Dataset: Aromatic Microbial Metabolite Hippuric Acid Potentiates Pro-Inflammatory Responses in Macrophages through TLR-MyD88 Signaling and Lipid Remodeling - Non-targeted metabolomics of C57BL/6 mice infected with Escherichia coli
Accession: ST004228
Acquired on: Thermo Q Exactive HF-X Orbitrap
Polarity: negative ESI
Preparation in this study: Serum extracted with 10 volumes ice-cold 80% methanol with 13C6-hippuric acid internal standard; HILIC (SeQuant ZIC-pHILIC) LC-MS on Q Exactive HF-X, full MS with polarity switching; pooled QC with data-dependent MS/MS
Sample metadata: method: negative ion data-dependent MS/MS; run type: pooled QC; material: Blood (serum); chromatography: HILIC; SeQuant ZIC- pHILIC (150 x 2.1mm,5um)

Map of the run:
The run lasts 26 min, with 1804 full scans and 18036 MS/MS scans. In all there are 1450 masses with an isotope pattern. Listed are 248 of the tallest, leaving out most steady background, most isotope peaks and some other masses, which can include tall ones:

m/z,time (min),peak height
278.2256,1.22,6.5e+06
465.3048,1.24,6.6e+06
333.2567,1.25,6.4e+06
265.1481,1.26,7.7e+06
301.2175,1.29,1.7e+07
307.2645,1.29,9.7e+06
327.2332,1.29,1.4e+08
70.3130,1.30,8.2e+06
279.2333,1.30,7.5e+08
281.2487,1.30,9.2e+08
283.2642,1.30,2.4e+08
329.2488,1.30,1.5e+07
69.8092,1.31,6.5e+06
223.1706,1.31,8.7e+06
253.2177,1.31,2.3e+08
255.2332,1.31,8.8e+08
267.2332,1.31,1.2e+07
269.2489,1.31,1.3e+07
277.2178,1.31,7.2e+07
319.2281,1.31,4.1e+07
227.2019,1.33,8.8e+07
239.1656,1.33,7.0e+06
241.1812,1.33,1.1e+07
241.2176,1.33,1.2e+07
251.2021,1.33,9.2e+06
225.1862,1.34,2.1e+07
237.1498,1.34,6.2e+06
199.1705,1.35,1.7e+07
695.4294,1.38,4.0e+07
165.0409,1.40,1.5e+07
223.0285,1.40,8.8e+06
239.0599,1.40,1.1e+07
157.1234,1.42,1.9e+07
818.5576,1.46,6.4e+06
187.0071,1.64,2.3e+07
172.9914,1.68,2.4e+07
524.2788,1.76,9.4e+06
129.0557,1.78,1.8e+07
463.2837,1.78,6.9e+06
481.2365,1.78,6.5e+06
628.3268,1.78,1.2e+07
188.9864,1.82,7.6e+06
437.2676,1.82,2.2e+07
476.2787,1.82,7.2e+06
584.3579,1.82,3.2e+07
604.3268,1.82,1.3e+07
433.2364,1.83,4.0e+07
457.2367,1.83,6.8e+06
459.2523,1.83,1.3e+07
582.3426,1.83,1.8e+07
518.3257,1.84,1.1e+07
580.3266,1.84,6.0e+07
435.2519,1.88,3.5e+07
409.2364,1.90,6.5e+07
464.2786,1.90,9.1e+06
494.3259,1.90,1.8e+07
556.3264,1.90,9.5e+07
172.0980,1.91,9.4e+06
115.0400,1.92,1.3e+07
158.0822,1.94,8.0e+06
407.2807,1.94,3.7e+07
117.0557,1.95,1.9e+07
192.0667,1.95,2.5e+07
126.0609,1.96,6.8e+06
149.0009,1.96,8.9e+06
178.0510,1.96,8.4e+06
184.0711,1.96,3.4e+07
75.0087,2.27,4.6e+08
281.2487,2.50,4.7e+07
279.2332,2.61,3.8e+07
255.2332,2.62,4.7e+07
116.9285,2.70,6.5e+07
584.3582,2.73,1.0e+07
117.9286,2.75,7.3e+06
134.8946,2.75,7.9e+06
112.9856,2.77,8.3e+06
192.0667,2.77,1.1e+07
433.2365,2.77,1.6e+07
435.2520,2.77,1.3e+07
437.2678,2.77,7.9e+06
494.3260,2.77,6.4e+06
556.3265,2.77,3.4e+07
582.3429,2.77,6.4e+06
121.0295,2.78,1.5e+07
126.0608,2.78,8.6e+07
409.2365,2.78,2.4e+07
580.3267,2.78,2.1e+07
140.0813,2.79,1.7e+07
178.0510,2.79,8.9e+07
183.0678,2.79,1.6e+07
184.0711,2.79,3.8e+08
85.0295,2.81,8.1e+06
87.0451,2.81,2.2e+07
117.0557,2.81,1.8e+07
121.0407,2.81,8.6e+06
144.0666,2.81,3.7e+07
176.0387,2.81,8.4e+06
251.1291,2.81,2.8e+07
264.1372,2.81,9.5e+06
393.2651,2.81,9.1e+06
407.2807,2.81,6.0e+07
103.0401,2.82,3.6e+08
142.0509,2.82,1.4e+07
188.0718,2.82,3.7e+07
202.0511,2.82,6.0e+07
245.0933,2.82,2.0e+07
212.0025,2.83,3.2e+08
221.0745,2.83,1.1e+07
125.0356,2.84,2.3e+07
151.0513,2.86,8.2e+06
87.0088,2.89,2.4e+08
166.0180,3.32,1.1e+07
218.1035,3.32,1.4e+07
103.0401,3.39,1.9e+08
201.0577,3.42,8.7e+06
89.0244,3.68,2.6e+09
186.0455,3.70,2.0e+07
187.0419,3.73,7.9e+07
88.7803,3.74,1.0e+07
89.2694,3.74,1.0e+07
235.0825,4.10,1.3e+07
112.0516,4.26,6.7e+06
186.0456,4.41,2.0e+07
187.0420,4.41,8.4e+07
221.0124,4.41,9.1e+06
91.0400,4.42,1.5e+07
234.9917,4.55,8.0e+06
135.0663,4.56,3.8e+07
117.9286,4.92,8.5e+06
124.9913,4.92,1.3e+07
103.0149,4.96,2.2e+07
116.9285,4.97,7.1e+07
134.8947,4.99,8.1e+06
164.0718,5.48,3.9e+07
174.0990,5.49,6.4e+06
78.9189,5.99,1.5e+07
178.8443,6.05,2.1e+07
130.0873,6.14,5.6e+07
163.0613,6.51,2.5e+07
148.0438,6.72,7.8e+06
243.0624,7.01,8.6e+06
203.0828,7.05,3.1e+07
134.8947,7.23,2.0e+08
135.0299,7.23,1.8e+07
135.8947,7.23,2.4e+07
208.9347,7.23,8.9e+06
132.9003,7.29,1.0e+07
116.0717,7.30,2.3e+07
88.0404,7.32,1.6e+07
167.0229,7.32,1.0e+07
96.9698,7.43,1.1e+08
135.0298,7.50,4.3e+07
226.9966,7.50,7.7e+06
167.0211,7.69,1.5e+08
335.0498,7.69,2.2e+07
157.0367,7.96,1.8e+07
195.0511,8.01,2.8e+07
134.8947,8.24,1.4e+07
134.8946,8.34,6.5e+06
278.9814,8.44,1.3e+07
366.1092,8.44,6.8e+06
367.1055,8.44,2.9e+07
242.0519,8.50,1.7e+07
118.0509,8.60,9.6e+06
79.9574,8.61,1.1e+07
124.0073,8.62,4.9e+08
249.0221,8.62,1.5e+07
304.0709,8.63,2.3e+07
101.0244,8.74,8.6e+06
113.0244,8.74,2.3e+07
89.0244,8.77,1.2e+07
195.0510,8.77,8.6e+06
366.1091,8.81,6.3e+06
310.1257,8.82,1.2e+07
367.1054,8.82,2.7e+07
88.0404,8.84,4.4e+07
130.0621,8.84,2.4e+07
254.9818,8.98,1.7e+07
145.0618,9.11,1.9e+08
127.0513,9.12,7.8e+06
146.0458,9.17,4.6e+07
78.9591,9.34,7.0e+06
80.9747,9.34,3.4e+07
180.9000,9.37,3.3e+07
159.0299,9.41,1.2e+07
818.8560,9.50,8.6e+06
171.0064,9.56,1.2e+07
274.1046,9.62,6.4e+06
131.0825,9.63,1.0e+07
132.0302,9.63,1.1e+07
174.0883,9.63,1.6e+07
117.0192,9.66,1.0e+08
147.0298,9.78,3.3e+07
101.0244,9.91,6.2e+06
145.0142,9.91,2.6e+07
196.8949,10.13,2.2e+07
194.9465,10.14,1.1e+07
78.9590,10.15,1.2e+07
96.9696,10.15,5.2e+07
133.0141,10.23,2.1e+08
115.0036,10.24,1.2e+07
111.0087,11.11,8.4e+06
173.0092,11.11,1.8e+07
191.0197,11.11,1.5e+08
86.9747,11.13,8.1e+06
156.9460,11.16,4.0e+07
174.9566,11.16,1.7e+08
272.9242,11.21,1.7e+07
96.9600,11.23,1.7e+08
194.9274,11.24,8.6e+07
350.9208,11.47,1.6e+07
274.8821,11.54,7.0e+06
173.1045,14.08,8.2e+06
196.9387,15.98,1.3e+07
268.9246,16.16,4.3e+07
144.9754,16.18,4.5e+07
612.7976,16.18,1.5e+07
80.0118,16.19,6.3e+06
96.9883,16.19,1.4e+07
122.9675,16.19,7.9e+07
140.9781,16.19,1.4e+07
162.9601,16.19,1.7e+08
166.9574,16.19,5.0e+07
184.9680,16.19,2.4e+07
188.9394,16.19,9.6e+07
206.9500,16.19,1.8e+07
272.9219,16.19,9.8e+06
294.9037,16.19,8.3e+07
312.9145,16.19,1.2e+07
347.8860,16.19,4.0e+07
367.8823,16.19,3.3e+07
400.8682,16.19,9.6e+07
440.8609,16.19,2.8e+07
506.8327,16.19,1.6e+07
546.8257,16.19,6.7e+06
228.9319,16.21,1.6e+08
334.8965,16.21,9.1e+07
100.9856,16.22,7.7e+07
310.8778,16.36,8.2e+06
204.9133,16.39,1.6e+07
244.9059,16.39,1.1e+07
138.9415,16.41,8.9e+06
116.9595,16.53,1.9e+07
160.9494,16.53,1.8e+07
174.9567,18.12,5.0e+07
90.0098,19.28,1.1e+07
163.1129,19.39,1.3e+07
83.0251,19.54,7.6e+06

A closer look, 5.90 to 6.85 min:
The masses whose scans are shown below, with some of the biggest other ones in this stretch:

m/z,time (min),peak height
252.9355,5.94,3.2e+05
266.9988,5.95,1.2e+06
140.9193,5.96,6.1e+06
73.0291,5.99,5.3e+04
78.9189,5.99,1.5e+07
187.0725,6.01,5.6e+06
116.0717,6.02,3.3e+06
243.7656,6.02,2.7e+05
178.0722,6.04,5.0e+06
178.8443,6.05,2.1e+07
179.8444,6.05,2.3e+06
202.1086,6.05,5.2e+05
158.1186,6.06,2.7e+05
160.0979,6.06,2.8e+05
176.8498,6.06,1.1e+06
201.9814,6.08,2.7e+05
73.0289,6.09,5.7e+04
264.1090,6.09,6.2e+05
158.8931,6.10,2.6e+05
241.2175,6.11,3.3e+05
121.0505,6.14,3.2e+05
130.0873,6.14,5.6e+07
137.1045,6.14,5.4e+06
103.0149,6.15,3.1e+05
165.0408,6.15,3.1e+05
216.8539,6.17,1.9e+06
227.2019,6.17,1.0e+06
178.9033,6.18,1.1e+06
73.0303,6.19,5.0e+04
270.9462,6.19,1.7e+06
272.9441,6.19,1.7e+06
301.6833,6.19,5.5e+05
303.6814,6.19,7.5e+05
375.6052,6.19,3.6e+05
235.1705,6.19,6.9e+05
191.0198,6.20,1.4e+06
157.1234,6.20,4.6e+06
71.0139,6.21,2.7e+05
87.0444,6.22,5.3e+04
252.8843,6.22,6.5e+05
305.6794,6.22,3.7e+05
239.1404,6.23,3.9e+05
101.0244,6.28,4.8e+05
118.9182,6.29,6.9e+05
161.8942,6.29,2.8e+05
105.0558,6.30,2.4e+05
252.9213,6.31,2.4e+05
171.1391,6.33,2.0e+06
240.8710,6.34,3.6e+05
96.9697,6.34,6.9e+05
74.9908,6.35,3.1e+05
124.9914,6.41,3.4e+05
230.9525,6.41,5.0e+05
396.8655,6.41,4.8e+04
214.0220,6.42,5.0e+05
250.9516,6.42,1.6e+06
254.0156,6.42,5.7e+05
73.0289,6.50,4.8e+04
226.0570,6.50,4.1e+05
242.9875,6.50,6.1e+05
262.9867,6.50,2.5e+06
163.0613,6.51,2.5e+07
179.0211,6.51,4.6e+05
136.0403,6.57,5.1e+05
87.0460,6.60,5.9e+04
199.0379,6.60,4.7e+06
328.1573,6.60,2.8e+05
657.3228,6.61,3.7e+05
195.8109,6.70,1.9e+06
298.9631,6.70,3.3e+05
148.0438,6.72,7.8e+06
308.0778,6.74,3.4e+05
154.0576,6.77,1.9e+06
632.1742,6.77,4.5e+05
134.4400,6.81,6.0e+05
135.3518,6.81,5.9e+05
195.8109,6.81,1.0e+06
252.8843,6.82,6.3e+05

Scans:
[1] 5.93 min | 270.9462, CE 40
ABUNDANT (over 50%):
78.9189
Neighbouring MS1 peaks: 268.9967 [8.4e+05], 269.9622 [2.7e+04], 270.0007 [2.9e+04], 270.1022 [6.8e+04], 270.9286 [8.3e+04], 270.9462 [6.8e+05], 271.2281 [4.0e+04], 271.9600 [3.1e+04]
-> Best ion formula, uncertain: C6H8BrO7-. This ion alone may not settle the call.
Peak formulas, by exact mass: 78.9189: Br-

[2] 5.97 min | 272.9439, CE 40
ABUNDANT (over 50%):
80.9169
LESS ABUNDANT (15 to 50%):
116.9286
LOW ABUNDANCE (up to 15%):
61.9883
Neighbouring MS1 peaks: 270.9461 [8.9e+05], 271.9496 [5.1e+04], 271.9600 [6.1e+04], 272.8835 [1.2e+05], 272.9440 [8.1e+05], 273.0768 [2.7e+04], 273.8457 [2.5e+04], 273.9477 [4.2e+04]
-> Reads as inorganic or metal-containing ion.

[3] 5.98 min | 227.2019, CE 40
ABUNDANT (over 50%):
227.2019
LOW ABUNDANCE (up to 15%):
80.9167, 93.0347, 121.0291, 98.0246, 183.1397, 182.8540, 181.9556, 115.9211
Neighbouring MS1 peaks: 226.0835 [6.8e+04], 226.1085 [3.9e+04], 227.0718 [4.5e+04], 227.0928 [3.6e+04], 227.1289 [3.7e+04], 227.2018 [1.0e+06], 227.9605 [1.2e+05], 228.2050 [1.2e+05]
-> Ion C14H27O2-, likely [M-H]- of C14H28O2; structure open.

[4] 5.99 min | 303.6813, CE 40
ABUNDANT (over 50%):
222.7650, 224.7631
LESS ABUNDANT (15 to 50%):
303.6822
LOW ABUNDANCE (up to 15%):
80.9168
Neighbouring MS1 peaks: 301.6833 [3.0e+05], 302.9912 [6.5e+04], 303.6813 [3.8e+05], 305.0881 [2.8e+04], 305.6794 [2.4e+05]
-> Reads as inorganic or metal-containing ion.

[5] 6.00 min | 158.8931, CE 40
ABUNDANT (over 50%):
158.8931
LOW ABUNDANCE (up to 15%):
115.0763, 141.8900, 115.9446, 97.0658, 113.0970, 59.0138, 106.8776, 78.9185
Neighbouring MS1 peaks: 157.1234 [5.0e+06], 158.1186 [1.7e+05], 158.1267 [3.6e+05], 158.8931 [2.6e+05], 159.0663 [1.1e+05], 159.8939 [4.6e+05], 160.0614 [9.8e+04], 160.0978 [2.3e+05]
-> Reads as inorganic or metal-containing ion. A better scan would help confirm this. The spectrum may be mixed.

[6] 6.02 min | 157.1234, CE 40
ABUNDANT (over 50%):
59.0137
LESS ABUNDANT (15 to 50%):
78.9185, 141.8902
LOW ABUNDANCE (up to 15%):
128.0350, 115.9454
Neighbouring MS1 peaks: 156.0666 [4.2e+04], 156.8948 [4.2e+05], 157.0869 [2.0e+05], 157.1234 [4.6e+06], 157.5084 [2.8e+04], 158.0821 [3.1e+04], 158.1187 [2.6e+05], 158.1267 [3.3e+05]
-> Ion C9H17O2-, likely [M-H]- of C9H18O2; structure open.
Peak formulas, by exact mass: 59.0137: C2H3O2- loss of C7H14
Chance of each structure for C9H18O2 [M-H]-: 0.16 Methyl n-octanoate, CCCCCCCC(=O)OC | 0.06 Heptyl acetate, CCCCCCCOC(C)=O | 0.03 3,5,5-trimethyl-hexanoic acid, CC(CC(=O)O)CC(C)(C)C | 0.03 4-Methyl-octanoic Acid, CCCCC(C)CCC(=O)O | 0.72 something else

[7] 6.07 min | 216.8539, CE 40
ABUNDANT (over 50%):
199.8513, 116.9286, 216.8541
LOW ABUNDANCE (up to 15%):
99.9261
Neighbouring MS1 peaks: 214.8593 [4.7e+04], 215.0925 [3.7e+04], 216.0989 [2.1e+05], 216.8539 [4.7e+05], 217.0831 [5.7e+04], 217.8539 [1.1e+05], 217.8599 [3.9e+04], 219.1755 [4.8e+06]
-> Reads as inorganic or metal-containing ion.

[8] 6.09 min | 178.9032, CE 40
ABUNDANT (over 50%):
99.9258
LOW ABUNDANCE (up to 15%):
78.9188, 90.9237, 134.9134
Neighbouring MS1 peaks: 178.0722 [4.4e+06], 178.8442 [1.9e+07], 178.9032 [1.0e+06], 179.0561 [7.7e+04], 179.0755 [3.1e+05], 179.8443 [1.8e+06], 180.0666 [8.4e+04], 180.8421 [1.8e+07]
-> Reads as inorganic or metal-containing ion. The spectrum may be mixed.

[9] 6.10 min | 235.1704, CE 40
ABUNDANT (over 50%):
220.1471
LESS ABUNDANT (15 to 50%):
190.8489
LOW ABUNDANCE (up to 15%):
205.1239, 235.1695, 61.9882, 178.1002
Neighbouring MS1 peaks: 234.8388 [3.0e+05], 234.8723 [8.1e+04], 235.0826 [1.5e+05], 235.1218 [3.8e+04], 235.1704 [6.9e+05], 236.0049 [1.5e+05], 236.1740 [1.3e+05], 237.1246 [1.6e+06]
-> Best ion formula, uncertain: C15H23O2-. This spectrum alone may not be enough to confirm it.
Peak formulas, by exact mass: 205.1239: C13H17O2- loss of C2H6 | 220.1471: C14H20O2-• | 235.1695: C15H23O2- (precursor)
Chance of each structure for C15H24O2 [M-H]-: 0.28 2,6-di-tert-butyl-4-methoxyphenol, COc1cc(C(C)(C)C)c(O)c(C(C)(C)C)c1 | 0.21 2,5-Di-tert-butyl-4-methoxyphenol, COc1cc(C(C)(C)C)c(O)cc1C(C)(C)C | 0.03 3,5-ditert-butyl-4-methoxyphenol, COc1c(C(C)(C)C)cc(O)cc1C(C)(C)C | 0.03 2,3-ditert-butyl-4-methoxyphenol, COc1ccc(O)c(C(C)(C)C)c1C(C)(C)C | 0.45 something else

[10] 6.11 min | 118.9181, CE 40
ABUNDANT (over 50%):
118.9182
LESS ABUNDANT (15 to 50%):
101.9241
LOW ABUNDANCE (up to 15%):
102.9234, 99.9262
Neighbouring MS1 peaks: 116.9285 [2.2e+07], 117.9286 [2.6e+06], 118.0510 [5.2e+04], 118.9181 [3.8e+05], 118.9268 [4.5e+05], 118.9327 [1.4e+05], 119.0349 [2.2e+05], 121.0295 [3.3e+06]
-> Reads as inorganic or metal-containing ion. The spectrum may be mixed.

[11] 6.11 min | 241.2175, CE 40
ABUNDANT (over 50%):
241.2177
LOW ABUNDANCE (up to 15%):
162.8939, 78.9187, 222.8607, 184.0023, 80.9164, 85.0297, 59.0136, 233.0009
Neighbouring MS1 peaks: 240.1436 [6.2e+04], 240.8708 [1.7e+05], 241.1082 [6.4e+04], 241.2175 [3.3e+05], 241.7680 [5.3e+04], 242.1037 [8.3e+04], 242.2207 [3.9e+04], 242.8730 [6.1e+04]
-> Ion C15H29O2-, likely [M-H]- of C15H30O2; structure open.

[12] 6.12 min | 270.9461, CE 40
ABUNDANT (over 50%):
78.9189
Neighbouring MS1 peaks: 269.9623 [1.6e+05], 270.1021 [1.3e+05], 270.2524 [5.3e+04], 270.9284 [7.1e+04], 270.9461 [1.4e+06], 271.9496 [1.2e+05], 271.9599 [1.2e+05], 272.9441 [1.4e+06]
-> Best ion formula, uncertain: C6H8BrO7-. This ion alone may not settle the call.
Peak formulas, by exact mass: 78.9189: Br-

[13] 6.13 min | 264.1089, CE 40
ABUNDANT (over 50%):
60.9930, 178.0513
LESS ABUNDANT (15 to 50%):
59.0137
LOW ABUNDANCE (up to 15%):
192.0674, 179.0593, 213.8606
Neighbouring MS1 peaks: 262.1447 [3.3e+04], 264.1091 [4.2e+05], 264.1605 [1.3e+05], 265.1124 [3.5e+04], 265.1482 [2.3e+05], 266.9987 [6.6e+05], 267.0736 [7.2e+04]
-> Best ion formula, uncertain: C10H18NO7-.
Peak formulas, by exact mass: 59.0137: C2H3O2- | 60.9930: CHO3- | 178.0513: C9H8NO3- | 192.0674: C10H10NO3-

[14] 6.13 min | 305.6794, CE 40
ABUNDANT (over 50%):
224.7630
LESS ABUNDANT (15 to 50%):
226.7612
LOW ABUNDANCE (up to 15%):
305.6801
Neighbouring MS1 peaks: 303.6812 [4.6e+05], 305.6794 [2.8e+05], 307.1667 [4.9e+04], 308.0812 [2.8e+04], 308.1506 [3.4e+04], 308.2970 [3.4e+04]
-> Reads as inorganic or metal-containing ion.

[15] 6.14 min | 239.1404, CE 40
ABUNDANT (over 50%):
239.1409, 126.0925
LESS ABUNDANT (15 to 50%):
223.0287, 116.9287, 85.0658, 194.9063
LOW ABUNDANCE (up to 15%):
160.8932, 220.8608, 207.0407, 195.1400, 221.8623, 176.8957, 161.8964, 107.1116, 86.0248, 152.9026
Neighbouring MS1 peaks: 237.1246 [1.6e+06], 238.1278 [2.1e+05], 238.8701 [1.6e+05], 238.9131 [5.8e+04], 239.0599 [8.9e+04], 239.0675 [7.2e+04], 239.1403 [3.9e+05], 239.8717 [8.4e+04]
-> Best ion formula, uncertain: C12H19N2O3-. The spectrum may be mixed.

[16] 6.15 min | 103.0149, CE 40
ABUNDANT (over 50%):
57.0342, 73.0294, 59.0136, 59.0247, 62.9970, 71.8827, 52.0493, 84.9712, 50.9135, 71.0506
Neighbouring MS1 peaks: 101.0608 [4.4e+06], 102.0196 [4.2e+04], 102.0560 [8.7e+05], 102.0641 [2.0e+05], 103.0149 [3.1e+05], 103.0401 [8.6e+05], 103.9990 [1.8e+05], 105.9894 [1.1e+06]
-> Composition C2H3N2O3-; not identified further. A better scan would help confirm this. Much of the strong signal is not assigned to this ion. The spectrum may be mixed.

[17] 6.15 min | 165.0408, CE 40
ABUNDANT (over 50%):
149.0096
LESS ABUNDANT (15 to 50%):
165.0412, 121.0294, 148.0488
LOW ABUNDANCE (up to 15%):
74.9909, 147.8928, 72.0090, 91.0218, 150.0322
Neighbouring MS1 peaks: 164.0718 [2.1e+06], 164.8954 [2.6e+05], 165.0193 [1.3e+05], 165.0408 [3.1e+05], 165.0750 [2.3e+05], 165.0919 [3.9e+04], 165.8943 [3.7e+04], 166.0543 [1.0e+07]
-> Best ion formula, uncertain: C5H9O6-. This spectrum alone may not be enough to confirm it. The spectrum may be mixed.
Peak formulas, by exact mass: 149.0096: C4H5O6- loss of CH4 | 165.0412: C5H9O6- (precursor)

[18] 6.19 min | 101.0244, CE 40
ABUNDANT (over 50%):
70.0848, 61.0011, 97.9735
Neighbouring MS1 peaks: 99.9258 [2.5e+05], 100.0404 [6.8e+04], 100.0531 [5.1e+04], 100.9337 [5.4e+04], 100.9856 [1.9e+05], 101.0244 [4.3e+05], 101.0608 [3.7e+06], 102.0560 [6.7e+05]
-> Best ion formula, uncertain: C4H5O3-. The spectrum may be mixed.

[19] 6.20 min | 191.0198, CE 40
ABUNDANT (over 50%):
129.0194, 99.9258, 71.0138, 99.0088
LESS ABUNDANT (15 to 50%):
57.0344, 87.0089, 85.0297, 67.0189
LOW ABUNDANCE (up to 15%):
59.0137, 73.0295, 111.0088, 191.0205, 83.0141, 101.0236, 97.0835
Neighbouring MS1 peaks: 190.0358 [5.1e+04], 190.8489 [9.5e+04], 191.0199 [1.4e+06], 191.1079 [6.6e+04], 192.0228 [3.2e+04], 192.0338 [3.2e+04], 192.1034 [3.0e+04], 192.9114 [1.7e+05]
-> Tentatively Citric acid, O=C(O)CC(O)(CC(=O)O)C(=O)O (C6H8O7, [M-H]-).
Peak formulas, by exact mass: 57.0344: C3H5O- | 59.0137: C2H3O2- | 67.0189: C4H3O- | 71.0138: C3H3O2- | 73.0295: C3H5O2- | 83.0141: C4H3O2- | 85.0297: C4H5O2- | 87.0089: C3H3O3- | 99.0088: C4H3O3- loss of C2H4O4 | 101.0236: C4H5O3- loss of C2H2O4 | 111.0088: C5H3O3- loss of CH4O4 | 129.0194: C5H5O4- loss of CH2O3 | 191.0205: C6H7O7- (precursor)
Chance of each structure for C6H8O7 [M-H]-: 0.65 Citric acid, O=C(O)CC(O)(CC(=O)O)C(=O)O | 0.05 Glucaro-1,4-lactone, O=C1OC(C(O)C(=O)O)C(O)C1O | 0.30 something else

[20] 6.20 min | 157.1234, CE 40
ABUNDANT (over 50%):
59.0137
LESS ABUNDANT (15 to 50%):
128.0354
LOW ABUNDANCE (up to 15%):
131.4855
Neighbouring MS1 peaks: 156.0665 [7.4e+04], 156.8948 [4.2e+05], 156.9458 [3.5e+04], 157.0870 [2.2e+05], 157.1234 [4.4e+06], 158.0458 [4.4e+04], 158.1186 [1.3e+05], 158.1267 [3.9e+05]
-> Ion C9H17O2-, likely [M-H]- of C9H18O2; structure open. A better scan would help confirm this.
Peak formulas, by exact mass: 59.0137: C2H3O2- loss of C7H14
Chance of each structure for C9H18O2 [M-H]-: 0.12 Heptyl acetate, CCCCCCCOC(C)=O | 0.88 something else

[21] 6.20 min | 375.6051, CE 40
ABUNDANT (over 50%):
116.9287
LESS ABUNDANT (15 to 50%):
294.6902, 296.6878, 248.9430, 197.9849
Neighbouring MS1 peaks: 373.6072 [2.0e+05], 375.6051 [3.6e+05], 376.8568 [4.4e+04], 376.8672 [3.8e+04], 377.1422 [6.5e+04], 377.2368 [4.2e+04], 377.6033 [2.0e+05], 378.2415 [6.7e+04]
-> Reads as inorganic or metal-containing ion.

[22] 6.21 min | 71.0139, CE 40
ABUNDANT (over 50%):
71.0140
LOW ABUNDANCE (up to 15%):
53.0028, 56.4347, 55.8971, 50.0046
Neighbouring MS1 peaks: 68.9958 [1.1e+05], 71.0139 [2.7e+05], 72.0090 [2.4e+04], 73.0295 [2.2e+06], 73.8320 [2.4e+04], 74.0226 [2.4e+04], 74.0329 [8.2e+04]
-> Ion C3H3O2-, likely [M-H]- of C3H4O2; structure open.

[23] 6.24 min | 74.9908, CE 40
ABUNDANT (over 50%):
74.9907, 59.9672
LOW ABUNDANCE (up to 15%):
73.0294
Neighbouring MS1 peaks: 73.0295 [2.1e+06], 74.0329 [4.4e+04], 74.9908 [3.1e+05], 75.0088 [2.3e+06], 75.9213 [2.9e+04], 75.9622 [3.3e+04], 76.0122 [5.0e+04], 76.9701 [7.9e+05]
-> Ion C2H3OS-, likely [M-H]- of C2H4OS; structure open. The spectrum may be mixed.
Chance of each structure for C2H4OS [M-H]-: 0.43 Thioacetic acid, CC(=O)S | 0.57 something else

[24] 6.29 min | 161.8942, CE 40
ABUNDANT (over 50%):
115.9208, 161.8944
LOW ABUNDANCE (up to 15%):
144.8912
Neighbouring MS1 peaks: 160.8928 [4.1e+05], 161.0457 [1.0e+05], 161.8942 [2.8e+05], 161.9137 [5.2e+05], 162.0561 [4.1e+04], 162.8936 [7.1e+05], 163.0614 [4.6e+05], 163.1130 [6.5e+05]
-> Reads as inorganic or metal-containing ion. The spectrum may be mixed.

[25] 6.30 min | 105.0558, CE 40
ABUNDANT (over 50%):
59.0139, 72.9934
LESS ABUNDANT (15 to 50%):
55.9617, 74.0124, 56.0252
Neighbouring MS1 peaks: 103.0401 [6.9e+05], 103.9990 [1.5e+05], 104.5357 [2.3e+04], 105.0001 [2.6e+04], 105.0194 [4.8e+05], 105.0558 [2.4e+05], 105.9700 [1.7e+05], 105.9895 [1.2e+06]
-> Ion C4H9O3-, likely [M-H]- of C4H10O3; structure open. The spectrum may be mixed.

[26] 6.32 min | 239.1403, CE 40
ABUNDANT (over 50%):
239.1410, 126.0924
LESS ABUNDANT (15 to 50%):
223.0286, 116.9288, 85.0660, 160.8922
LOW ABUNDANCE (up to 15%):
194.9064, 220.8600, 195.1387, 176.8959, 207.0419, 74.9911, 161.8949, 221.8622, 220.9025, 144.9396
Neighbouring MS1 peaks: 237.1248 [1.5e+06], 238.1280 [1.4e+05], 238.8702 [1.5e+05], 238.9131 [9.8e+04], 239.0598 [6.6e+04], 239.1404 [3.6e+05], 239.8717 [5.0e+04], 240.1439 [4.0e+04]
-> No formula scored well. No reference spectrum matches. The spectrum may be mixed.

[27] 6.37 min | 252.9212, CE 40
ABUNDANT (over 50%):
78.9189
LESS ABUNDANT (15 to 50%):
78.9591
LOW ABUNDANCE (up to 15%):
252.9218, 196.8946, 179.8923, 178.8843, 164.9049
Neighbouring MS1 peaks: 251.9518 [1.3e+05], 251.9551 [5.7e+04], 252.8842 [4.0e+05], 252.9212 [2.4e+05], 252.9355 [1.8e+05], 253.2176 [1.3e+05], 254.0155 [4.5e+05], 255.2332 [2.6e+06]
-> Reads as inorganic or metal-containing ion. The spectrum may be mixed.

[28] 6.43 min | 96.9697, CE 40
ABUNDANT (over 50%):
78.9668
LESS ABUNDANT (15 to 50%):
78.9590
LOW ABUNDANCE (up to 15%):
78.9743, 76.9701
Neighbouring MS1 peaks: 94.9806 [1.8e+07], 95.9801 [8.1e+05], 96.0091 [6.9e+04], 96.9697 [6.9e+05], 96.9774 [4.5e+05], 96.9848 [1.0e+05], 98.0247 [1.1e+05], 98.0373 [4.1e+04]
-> Reads as inorganic or metal-containing ion.

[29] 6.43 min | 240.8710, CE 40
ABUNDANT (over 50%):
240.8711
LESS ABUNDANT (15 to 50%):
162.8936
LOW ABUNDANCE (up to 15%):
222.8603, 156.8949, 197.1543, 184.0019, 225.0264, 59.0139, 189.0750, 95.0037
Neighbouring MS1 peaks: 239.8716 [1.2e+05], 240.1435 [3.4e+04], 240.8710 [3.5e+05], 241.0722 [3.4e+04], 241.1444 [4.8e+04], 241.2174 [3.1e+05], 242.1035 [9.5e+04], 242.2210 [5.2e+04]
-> Reads as inorganic or metal-containing ion. The spectrum may be mixed.

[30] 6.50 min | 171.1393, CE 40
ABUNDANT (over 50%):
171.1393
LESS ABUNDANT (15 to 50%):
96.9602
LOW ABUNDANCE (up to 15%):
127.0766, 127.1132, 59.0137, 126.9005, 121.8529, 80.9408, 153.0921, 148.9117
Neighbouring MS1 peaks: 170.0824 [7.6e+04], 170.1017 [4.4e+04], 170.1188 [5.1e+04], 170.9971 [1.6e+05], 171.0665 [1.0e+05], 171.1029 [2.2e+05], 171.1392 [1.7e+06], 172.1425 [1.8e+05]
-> Ion C10H19O2-, likely [M-H]- of C10H20O2; structure open.

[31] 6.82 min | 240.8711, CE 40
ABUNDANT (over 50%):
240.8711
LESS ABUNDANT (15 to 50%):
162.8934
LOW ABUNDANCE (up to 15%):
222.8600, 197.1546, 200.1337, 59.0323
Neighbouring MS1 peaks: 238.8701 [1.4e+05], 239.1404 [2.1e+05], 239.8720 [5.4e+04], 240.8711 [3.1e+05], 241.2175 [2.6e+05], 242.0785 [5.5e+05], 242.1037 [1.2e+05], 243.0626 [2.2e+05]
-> Reads as inorganic or metal-containing ion.

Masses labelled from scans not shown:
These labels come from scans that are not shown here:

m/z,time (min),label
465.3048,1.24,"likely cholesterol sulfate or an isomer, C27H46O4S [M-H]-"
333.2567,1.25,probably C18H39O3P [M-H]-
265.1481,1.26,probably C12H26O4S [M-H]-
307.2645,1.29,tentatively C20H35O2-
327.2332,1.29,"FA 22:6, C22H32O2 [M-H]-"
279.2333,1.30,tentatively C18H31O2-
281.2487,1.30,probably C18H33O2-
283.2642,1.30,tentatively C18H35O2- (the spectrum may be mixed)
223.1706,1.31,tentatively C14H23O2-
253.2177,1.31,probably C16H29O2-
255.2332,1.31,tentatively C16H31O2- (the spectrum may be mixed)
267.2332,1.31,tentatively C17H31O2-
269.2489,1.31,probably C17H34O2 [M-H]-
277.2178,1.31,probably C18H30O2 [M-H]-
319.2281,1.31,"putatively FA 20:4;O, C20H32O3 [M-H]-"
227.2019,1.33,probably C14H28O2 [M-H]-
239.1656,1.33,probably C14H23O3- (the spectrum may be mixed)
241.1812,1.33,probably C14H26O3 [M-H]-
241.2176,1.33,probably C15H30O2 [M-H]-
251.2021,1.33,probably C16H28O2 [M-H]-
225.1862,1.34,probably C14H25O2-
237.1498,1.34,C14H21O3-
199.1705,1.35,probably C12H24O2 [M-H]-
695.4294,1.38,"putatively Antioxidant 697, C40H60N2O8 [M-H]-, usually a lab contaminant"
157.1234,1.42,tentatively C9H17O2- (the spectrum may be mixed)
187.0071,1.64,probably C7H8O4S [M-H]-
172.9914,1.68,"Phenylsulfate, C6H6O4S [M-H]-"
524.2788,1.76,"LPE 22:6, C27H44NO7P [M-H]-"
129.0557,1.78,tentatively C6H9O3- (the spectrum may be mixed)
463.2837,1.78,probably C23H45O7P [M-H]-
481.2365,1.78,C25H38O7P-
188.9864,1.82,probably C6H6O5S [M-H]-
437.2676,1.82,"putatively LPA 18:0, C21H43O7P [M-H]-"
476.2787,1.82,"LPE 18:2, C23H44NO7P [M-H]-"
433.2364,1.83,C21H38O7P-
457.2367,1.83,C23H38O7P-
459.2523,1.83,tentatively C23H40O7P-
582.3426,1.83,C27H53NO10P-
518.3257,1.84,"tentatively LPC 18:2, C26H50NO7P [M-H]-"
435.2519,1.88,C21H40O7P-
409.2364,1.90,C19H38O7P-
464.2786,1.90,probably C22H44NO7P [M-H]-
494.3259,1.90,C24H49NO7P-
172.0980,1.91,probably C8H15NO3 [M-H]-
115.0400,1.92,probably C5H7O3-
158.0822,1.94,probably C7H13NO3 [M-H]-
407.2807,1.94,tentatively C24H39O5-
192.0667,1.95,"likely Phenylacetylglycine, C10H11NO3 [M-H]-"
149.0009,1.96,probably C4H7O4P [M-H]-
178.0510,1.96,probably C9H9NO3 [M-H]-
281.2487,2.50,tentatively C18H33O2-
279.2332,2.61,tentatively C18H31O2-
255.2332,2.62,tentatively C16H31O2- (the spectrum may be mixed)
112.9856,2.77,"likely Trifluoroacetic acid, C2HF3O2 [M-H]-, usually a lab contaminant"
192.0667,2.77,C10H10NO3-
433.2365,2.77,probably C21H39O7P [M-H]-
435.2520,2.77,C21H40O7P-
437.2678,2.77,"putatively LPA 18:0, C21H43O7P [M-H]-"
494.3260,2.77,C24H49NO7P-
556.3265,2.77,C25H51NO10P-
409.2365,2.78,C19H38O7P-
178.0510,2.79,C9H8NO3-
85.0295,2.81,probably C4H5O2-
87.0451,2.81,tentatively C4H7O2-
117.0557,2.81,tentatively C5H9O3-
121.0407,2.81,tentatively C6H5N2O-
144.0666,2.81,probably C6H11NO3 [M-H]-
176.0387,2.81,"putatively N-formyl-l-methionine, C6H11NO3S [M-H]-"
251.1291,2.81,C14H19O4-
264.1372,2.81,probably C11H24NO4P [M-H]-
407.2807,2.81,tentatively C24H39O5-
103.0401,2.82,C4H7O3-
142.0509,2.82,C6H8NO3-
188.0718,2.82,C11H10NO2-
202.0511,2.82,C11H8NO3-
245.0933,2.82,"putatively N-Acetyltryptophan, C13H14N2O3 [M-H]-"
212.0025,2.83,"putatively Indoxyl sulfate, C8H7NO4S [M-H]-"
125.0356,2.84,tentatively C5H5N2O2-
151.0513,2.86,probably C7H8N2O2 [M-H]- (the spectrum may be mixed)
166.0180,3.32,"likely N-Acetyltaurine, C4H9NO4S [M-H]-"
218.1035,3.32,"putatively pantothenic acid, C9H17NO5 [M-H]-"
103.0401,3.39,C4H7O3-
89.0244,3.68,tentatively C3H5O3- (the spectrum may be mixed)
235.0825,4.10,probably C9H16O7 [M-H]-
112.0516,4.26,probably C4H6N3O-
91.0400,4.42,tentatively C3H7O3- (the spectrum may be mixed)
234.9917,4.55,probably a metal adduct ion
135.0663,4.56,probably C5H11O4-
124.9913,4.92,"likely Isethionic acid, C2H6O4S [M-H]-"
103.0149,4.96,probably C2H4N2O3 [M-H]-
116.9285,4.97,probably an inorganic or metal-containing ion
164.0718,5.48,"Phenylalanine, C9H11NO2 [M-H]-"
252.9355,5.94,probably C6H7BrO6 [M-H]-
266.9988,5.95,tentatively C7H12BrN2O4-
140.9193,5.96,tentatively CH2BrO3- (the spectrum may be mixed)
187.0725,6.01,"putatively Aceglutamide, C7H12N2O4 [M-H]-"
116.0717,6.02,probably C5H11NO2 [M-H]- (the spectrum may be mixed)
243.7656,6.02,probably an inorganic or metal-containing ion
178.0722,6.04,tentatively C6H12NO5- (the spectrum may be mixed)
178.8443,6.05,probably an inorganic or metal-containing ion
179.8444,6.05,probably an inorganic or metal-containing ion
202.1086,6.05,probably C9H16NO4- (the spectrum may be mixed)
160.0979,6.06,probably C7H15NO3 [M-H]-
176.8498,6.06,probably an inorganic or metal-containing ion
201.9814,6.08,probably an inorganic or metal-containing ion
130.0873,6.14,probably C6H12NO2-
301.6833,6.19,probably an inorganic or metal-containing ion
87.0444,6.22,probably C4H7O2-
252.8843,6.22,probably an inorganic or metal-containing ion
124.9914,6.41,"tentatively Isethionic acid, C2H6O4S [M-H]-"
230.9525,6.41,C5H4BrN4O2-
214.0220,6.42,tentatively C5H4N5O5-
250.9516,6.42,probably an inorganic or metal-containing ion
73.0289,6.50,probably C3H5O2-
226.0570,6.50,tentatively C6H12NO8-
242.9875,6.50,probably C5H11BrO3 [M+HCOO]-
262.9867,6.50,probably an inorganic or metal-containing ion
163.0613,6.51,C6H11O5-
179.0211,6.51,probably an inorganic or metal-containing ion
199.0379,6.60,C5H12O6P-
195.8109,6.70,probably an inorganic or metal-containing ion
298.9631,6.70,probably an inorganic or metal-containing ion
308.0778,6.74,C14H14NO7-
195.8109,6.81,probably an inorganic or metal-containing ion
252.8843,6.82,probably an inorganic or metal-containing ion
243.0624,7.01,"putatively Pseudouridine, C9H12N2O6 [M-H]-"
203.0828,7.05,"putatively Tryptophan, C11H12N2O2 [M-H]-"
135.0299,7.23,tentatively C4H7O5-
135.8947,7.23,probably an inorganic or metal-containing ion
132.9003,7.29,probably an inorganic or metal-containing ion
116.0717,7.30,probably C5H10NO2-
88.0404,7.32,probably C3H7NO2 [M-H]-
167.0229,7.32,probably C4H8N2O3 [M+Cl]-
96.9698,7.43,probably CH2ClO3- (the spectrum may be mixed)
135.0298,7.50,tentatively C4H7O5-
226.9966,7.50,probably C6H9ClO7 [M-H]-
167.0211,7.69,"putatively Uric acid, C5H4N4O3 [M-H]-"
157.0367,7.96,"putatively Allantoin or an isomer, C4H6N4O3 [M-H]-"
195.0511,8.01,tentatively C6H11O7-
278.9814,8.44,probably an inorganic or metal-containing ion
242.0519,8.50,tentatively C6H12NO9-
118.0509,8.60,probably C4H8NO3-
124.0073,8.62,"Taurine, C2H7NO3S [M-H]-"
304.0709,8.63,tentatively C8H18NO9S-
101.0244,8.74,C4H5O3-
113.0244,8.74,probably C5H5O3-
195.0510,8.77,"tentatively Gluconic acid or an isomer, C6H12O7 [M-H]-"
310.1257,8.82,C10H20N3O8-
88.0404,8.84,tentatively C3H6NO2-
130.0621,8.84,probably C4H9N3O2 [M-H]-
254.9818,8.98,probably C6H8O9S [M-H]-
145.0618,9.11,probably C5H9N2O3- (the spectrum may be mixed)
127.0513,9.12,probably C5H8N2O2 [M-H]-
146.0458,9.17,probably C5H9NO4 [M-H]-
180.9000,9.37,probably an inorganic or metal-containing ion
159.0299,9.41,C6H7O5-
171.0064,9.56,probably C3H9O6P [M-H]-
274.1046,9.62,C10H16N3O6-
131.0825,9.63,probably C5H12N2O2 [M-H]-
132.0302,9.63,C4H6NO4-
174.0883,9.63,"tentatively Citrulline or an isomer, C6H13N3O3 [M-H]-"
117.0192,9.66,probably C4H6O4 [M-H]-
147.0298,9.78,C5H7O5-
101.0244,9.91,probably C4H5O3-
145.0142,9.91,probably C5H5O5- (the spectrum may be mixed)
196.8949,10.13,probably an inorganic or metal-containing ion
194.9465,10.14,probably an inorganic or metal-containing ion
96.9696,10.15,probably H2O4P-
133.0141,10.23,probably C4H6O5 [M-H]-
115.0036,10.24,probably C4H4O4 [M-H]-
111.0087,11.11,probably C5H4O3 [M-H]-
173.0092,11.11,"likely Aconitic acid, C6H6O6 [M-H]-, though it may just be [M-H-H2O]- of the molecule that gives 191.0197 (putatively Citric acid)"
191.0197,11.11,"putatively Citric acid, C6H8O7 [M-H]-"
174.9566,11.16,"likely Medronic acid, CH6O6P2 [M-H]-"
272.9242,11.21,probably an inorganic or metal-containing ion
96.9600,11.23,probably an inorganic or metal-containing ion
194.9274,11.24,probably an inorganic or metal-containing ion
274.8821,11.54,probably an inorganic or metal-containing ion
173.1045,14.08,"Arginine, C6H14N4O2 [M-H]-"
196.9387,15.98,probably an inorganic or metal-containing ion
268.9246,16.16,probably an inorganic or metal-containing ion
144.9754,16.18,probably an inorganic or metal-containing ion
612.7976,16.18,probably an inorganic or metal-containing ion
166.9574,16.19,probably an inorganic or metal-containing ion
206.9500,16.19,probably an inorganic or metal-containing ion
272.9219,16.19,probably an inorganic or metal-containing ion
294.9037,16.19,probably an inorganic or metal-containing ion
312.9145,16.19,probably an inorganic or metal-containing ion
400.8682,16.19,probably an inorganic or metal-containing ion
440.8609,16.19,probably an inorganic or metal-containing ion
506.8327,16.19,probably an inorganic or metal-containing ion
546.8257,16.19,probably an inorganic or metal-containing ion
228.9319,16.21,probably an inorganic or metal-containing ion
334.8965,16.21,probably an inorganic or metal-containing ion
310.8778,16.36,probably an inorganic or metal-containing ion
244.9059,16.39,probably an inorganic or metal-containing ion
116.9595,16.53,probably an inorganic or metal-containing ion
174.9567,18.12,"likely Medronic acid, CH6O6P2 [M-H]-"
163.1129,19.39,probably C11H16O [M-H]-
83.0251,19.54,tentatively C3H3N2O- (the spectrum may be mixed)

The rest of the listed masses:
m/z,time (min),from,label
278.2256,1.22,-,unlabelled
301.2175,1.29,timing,probably [M-H-H2O]- of the molecule that gives 319.2281 (putatively FA 20:4;O)
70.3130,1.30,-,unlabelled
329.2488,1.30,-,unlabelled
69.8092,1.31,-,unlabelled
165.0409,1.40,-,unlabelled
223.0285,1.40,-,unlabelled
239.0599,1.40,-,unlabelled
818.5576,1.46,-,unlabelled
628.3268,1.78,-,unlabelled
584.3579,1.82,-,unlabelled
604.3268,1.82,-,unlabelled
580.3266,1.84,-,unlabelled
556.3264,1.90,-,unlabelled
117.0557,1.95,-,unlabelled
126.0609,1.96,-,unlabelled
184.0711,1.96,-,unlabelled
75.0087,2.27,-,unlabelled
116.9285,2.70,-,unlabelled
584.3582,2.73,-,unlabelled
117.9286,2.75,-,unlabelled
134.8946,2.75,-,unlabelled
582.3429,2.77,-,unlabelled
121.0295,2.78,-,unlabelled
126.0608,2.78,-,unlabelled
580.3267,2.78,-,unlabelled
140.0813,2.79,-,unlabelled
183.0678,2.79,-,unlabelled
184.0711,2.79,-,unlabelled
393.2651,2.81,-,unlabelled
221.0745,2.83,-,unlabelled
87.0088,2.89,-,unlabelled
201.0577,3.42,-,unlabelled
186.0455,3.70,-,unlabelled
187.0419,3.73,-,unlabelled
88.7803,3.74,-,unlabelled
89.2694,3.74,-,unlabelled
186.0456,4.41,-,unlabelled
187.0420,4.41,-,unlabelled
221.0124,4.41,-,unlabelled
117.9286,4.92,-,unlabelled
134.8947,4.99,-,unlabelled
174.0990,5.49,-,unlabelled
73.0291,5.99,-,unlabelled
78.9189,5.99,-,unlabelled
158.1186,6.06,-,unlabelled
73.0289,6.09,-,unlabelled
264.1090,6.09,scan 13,tentatively C10H18NO7-
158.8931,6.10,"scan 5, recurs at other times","probably an inorganic or metal-containing ion (perhaps background, or a peak's tail)"
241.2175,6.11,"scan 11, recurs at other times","probably C15H30O2 [M-H]- (perhaps background, or a peak's tail)"
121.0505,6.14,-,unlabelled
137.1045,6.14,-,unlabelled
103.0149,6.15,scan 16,probably C2H3N2O3- (the spectrum may be mixed)
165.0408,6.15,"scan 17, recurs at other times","tentatively C5H9O6- (the spectrum may be mixed) (perhaps background, or a peak's tail)"
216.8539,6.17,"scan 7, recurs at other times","probably an inorganic or metal-containing ion (perhaps background, or a peak's tail)"
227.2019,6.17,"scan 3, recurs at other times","probably C14H28O2 [M-H]- (perhaps background, or a peak's tail)"
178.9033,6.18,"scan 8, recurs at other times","probably an inorganic or metal-containing ion (perhaps background, or a peak's tail)"
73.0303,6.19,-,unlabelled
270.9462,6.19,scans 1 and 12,tentatively C6H8BrO7-
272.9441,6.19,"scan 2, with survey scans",probably an isotope peak of 270.9462
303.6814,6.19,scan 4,probably an inorganic or metal-containing ion
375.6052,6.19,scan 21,probably an inorganic or metal-containing ion
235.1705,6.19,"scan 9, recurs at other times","tentatively C15H23O2- (perhaps background, or a peak's tail)"
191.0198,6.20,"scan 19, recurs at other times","tentatively Citric acid, C6H8O7 [M-H]- (perhaps background, or a peak's tail)"
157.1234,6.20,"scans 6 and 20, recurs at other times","probably C9H18O2 [M-H]- (perhaps background, or a peak's tail)"
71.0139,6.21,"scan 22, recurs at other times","probably C3H4O2 [M-H]- (perhaps background, or a peak's tail)"
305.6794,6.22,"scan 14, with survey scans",probably an isotope peak of 303.6814
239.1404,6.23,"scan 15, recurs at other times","tentatively C12H19N2O3- (the spectrum may be mixed) (perhaps background, or a peak's tail)"
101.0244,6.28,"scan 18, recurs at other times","tentatively C4H5O3- (the spectrum may be mixed) (perhaps background, or a peak's tail)"
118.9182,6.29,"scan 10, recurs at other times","probably an inorganic or metal-containing ion (perhaps background, or a peak's tail)"
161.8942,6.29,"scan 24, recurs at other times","probably an inorganic or metal-containing ion (perhaps background, or a peak's tail)"
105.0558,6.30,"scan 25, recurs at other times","probably C4H10O3 [M-H]- (the spectrum may be mixed) (perhaps background, or a peak's tail)"
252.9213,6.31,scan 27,probably an inorganic or metal-containing ion
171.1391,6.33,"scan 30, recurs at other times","probably C10H20O2 [M-H]- (perhaps background, or a peak's tail)"
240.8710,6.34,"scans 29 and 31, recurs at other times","probably an inorganic or metal-containing ion (perhaps background, or a peak's tail)"
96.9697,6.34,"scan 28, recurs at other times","probably an inorganic or metal-containing ion (perhaps background, or a peak's tail)"
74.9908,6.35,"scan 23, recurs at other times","probably C2H4OS [M-H]- (the spectrum may be mixed) (perhaps background, or a peak's tail)"
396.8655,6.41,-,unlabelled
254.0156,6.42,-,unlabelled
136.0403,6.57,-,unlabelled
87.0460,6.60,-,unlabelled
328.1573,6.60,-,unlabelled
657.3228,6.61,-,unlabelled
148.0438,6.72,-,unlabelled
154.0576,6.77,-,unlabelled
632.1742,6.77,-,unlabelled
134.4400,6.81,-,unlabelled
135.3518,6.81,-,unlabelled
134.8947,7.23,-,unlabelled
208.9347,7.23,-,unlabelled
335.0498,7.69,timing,probably [2M-H]- of the molecule that gives 167.0211 (putatively Uric acid)
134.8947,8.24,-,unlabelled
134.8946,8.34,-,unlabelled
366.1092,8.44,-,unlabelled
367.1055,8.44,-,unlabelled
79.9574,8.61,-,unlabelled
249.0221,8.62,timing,probably [2M-H]- of the molecule that gives 124.0073 (Taurine)
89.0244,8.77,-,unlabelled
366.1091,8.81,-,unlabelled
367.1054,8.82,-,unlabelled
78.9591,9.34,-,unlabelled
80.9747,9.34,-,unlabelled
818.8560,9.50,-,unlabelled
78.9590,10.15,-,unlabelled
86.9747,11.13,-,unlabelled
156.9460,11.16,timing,probably [M-H-H2O]- of the molecule that gives 174.9566 (likely Medronic acid)
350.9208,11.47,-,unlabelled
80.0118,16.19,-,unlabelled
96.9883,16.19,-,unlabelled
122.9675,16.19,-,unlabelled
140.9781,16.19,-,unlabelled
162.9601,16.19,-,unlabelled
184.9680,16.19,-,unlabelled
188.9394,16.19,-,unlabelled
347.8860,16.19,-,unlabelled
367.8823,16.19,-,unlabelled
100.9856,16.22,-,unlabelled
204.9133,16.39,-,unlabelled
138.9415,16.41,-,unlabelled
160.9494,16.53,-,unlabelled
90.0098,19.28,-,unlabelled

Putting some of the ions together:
- At 1.31 min, 2 masses probably come from one molecule, putatively FA 20:4;O (C20H32O3): 319.2281 [M-H]- and 301.2175 [M-H-H2O]-.
- At 7.69 min, 2 masses probably come from one molecule, putatively Uric acid (C5H4N4O3): 167.0211 [M-H]- and 335.0498 [2M-H]-.
- At 8.62 min, 2 masses probably come from one molecule, Taurine (C2H7NO3S): 124.0073 [M-H]- and 249.0221 [2M-H]-.
- At 11.16 min, 2 masses probably come from one molecule, likely Medronic acid (CH6O6P2): 174.9566 [M-H]- and 156.9460 [M-H-H2O]-.